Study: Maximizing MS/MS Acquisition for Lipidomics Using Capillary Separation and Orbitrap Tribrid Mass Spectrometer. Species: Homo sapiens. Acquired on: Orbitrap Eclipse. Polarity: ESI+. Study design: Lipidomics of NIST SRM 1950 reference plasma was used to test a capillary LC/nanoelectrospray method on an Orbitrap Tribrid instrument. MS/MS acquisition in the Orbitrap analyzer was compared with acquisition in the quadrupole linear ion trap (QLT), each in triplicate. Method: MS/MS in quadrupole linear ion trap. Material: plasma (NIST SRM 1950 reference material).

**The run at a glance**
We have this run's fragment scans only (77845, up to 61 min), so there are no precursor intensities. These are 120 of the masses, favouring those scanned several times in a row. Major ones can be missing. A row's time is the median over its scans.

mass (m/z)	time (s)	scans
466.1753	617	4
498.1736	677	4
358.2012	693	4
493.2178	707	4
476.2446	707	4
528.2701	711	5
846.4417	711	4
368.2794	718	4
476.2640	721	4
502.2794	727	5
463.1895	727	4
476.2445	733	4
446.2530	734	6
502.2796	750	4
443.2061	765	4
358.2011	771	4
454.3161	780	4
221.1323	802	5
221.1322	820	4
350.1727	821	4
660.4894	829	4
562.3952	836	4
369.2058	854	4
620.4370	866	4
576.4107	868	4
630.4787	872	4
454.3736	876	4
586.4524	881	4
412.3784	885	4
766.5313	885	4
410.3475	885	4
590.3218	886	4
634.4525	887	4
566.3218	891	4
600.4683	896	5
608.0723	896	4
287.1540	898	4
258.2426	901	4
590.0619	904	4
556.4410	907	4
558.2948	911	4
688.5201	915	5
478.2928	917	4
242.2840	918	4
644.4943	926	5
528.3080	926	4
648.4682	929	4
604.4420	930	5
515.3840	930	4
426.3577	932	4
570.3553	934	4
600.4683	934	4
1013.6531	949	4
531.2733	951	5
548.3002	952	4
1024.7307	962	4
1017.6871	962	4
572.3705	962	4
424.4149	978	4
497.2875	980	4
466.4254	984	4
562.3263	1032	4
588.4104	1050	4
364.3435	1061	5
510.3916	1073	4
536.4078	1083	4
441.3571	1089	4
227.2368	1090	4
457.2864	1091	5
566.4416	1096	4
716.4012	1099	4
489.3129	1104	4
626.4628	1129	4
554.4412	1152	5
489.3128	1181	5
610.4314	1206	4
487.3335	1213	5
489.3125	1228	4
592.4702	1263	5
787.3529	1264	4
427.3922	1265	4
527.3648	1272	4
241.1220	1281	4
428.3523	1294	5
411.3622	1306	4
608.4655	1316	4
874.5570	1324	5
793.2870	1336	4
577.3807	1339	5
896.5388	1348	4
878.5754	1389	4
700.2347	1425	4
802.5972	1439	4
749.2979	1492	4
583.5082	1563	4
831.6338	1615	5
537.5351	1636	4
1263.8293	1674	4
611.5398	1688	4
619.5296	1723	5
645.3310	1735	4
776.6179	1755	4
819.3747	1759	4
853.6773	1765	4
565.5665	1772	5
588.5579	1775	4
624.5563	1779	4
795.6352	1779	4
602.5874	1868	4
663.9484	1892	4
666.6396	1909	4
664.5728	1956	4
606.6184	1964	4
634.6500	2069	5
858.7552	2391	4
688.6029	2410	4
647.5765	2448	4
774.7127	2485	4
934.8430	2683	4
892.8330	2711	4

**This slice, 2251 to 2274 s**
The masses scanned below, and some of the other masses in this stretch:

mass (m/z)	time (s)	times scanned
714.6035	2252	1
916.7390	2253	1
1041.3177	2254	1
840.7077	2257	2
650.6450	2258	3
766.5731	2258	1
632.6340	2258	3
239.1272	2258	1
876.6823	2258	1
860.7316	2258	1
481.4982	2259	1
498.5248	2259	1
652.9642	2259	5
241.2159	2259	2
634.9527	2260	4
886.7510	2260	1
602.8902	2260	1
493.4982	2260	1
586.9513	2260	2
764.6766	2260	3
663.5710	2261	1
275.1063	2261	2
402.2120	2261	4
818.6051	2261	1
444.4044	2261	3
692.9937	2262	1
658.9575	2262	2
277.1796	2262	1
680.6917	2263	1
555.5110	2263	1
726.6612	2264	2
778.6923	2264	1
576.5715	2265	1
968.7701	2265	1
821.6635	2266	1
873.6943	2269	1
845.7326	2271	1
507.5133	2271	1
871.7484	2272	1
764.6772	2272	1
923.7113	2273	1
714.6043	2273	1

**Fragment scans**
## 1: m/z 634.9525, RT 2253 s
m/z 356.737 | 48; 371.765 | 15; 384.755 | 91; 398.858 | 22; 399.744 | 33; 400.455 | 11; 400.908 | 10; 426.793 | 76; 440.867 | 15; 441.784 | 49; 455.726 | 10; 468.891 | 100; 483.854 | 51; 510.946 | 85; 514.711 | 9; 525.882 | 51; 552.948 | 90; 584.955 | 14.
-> Reads as inorganic or metal-containing ion.

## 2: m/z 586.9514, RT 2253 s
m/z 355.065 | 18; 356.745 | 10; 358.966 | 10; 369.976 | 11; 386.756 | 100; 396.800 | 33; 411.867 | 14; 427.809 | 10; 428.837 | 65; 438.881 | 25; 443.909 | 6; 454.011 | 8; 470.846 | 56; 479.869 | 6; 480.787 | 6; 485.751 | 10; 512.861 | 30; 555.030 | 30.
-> Reads as inorganic or metal-containing ion.

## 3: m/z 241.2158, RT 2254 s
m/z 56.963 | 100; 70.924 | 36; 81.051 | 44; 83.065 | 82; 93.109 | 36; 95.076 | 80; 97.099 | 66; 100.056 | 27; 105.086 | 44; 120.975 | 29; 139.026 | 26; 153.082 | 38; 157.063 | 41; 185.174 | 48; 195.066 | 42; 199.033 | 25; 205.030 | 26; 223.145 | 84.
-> Not annotated.

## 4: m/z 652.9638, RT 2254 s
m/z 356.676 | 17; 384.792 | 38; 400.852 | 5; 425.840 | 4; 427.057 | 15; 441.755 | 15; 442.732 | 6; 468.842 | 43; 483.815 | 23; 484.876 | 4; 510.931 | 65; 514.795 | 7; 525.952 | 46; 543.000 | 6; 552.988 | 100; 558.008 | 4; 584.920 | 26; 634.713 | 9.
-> Reads as inorganic or metal-containing ion.

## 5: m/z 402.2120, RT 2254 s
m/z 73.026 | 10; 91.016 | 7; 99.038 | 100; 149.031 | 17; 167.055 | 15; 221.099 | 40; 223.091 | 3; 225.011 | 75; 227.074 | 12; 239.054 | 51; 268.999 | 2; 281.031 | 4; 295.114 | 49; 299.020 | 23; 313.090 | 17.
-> Reads as siloxane background ion. This scan alone may not settle the call.

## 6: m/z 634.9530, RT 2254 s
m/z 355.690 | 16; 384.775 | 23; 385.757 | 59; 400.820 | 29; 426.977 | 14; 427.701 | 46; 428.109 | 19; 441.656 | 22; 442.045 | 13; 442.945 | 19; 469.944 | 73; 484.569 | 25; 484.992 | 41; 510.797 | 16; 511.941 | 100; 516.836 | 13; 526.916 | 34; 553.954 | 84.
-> Reads as inorganic or metal-containing ion.

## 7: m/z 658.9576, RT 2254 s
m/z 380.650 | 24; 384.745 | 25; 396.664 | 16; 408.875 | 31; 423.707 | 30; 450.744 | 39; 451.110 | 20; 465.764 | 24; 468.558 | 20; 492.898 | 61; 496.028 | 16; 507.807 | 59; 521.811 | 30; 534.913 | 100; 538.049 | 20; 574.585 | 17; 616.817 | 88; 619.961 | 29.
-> Reads as inorganic or metal-containing ion.

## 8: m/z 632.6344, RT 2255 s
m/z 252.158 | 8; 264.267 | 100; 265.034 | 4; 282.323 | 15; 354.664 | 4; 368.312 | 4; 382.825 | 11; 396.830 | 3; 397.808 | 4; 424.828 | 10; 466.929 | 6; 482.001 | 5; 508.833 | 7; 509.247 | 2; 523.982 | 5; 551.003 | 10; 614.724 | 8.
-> Cer 18:1;O2/24:0, C42H83NO3, [M+H-H2O]+; ceramide by its class-specific fragments.
Peak formulas, by exact mass:
  264.267 = C18H34N+

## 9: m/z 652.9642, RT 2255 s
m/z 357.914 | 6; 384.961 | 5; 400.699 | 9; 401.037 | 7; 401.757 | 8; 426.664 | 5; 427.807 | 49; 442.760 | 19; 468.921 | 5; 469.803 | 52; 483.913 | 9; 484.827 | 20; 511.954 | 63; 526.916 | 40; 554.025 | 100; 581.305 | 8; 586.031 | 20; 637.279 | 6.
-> Reads as inorganic or metal-containing ion.

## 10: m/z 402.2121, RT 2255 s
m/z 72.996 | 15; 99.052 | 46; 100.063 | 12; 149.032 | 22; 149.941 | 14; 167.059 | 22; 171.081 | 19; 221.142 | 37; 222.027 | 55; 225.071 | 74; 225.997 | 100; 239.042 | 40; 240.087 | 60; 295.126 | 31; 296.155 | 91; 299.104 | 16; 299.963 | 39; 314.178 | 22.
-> Reads as siloxane background ion. This scan alone may not settle the call.

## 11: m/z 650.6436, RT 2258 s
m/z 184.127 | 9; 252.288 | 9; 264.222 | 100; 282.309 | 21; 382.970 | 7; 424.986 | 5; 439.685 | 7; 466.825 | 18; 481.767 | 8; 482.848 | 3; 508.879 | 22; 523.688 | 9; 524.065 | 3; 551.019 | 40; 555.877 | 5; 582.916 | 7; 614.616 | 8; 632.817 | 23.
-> Best ion formula, uncertain: C42H84NO3+. This ion alone may not settle the call. Some main peaks are unassigned, so the spectrum may be mixed.

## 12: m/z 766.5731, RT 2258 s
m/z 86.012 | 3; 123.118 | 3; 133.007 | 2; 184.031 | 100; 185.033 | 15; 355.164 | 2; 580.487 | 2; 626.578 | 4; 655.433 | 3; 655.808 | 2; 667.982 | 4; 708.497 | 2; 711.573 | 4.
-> Best ion formula, uncertain: C44H81NO7P+. This scan alone may not settle the call.

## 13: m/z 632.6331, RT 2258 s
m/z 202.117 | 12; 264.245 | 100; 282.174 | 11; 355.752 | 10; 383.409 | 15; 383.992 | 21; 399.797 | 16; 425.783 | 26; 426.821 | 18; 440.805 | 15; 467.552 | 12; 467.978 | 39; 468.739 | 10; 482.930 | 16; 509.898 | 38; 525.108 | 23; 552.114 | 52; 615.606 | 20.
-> Best ion formula, uncertain: C42H82NO2+. Some main peaks are unassigned, so the spectrum may be mixed.

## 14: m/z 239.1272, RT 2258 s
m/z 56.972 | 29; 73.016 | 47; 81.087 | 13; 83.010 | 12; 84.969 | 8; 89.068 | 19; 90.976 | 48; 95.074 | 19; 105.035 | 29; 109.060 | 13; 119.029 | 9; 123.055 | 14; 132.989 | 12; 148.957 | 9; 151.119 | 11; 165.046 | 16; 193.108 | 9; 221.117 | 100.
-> Mass differences fit H2O to 221.117.

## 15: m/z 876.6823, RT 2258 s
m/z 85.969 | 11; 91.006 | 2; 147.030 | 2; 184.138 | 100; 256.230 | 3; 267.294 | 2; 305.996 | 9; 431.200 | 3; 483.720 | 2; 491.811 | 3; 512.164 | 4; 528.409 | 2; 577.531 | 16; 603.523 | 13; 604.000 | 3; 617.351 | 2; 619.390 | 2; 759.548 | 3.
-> Best ion formula, uncertain: C52H95NO7P+. This scan alone may not settle the call.

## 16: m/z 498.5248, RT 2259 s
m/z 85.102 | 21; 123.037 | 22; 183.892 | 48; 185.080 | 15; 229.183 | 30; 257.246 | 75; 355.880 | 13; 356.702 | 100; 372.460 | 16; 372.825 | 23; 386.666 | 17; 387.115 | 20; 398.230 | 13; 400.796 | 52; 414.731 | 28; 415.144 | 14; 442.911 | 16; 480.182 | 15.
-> Best ion formula, uncertain: C32H68NO2+. Some main peaks are unassigned, so the spectrum may be mixed.

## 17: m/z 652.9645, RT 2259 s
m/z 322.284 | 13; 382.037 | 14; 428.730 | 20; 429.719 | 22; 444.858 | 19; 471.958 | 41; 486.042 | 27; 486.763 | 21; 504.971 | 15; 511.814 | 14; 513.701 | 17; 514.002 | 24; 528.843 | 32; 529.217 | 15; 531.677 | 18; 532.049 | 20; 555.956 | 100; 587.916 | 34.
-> Reads as inorganic or metal-containing ion.

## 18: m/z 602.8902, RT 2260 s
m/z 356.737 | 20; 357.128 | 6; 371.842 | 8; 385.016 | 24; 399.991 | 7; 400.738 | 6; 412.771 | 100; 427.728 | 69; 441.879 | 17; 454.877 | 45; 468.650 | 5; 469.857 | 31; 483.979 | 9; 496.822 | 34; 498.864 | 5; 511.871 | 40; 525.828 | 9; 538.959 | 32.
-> Reads as inorganic or metal-containing ion.

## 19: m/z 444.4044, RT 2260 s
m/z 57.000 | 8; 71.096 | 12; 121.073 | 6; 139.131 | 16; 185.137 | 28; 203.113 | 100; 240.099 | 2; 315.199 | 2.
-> Composition C26H54NO4+; not identified further. This scan alone may not settle the call. Some main peaks are unassigned, so the spectrum may be mixed.

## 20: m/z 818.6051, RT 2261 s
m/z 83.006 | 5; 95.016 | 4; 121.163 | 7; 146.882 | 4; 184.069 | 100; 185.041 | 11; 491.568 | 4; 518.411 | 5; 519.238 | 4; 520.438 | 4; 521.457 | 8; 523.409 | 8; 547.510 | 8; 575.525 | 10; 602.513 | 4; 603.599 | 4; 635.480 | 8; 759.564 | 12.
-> Best ion formula, uncertain: C48H85NO7P+.

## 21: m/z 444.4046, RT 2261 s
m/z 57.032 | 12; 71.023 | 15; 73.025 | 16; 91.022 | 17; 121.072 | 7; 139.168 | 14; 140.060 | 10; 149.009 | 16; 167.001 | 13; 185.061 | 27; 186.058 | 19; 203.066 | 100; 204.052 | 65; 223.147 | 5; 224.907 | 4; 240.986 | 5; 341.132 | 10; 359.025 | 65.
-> Best ion formula, uncertain: C26H54NO4+. Some main peaks are unassigned, so the spectrum may be mixed.

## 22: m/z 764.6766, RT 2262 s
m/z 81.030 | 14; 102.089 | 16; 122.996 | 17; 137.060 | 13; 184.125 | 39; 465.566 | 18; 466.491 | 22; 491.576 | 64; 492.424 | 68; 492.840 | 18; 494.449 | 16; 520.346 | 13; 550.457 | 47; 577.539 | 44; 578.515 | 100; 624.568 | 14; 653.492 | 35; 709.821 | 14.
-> Best ion formula, uncertain: C47H90NO6+.

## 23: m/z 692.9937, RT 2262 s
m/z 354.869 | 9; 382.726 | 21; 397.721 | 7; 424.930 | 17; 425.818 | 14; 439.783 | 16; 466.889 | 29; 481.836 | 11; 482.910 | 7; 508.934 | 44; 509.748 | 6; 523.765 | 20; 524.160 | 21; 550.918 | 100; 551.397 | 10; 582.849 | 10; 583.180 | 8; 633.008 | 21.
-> Reads as inorganic or metal-containing ion.

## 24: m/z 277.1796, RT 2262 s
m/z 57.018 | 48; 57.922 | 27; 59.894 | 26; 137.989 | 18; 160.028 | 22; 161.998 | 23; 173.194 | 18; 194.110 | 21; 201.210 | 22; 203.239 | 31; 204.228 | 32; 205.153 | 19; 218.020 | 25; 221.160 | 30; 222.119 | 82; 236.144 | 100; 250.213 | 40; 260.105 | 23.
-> Best ion formula, uncertain: C17H25O3+. Some main peaks are unassigned, so the spectrum may be mixed.

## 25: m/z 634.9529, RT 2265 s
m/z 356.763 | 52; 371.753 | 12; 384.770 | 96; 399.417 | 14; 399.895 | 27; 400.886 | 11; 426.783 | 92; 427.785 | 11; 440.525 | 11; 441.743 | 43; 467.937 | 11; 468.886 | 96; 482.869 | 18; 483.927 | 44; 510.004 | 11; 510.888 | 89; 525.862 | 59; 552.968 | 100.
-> Reads as inorganic or metal-containing ion.

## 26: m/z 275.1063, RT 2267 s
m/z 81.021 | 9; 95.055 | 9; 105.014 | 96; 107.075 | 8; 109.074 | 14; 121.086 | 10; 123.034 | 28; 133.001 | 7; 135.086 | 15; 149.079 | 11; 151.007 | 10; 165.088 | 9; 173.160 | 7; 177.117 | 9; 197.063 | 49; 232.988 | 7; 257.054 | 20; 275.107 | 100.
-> No confident match or formula.

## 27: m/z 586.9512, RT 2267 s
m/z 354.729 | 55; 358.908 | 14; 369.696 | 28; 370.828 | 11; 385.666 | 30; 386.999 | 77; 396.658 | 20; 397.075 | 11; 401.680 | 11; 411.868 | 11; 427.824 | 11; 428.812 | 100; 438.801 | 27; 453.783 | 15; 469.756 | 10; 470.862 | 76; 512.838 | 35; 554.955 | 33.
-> Reads as inorganic or metal-containing ion.

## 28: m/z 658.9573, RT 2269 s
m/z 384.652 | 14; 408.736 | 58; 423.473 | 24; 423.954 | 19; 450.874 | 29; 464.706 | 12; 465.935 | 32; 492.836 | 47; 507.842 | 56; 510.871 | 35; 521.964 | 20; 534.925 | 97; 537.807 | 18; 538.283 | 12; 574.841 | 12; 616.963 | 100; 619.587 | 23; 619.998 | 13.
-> Reads as inorganic or metal-containing ion.

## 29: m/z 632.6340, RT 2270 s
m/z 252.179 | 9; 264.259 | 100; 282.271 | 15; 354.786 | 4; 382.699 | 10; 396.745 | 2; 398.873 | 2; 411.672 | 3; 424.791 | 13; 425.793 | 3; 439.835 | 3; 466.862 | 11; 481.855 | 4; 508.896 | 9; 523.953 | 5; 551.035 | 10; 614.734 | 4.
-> Best ion formula, uncertain: C42H82NO2+. This scan alone may not settle the call. Some main peaks are unassigned, so the spectrum may be mixed.

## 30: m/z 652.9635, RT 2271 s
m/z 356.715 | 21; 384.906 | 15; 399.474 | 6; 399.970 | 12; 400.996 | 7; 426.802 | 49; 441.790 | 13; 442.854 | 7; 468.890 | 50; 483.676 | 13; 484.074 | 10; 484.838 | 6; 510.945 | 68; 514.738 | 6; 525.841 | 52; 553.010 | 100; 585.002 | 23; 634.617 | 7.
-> Reads as inorganic or metal-containing ion.

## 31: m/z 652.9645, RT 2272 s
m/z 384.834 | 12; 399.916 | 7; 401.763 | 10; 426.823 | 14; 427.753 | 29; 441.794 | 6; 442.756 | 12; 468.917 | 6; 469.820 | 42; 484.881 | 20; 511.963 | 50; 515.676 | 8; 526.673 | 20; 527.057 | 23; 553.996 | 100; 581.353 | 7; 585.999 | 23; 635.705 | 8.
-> Reads as inorganic or metal-containing ion.

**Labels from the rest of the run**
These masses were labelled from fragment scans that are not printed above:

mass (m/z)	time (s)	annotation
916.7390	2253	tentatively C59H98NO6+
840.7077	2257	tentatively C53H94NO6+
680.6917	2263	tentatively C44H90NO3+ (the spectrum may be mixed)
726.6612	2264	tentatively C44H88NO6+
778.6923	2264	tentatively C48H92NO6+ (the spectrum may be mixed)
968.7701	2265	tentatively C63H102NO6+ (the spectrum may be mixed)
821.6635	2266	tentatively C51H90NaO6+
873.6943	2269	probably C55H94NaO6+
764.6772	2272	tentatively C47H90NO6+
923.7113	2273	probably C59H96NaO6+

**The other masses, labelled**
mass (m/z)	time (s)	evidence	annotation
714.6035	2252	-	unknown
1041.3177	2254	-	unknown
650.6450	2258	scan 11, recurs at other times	tentatively C42H84NO3+ (the spectrum may be mixed) (perhaps background, or a peak's tail)
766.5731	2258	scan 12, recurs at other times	tentatively C44H81NO7P+ (perhaps background, or a peak's tail)
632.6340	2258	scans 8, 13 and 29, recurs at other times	Cer 18:1;O2/24:0, C42H83NO3 [M+H-H2O]+ (perhaps background, or a peak's tail)
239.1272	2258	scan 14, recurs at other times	unknown (perhaps background, or a peak's tail)
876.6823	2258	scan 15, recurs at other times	tentatively C52H95NO7P+ (perhaps background, or a peak's tail)
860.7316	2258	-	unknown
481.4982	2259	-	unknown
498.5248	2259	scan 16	tentatively C32H68NO2+ (the spectrum may be mixed)
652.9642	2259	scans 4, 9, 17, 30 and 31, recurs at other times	probably an inorganic or metal-containing ion (perhaps background, or a peak's tail)
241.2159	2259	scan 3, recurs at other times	unknown (perhaps background, or a peak's tail)
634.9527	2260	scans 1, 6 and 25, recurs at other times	probably an inorganic or metal-containing ion (perhaps background, or a peak's tail)
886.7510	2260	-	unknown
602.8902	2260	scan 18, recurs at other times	probably an inorganic or metal-containing ion (perhaps background, or a peak's tail)
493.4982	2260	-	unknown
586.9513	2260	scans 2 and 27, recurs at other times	probably an inorganic or metal-containing ion (perhaps background, or a peak's tail)
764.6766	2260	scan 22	tentatively C47H90NO6+
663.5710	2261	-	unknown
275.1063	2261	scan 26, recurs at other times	unknown (perhaps background, or a peak's tail)
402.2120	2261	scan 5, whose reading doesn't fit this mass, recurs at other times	unknown (perhaps background, or a peak's tail)
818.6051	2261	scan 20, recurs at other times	tentatively C48H85NO7P+ (perhaps background, or a peak's tail)
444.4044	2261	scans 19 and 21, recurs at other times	probably C26H54NO4+ (the spectrum may be mixed) (perhaps background, or a peak's tail)
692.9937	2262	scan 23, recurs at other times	probably an inorganic or metal-containing ion (perhaps background, or a peak's tail)
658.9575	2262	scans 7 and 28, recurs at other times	probably an inorganic or metal-containing ion (perhaps background, or a peak's tail)
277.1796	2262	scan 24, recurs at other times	tentatively C17H25O3+ (the spectrum may be mixed) (perhaps background, or a peak's tail)
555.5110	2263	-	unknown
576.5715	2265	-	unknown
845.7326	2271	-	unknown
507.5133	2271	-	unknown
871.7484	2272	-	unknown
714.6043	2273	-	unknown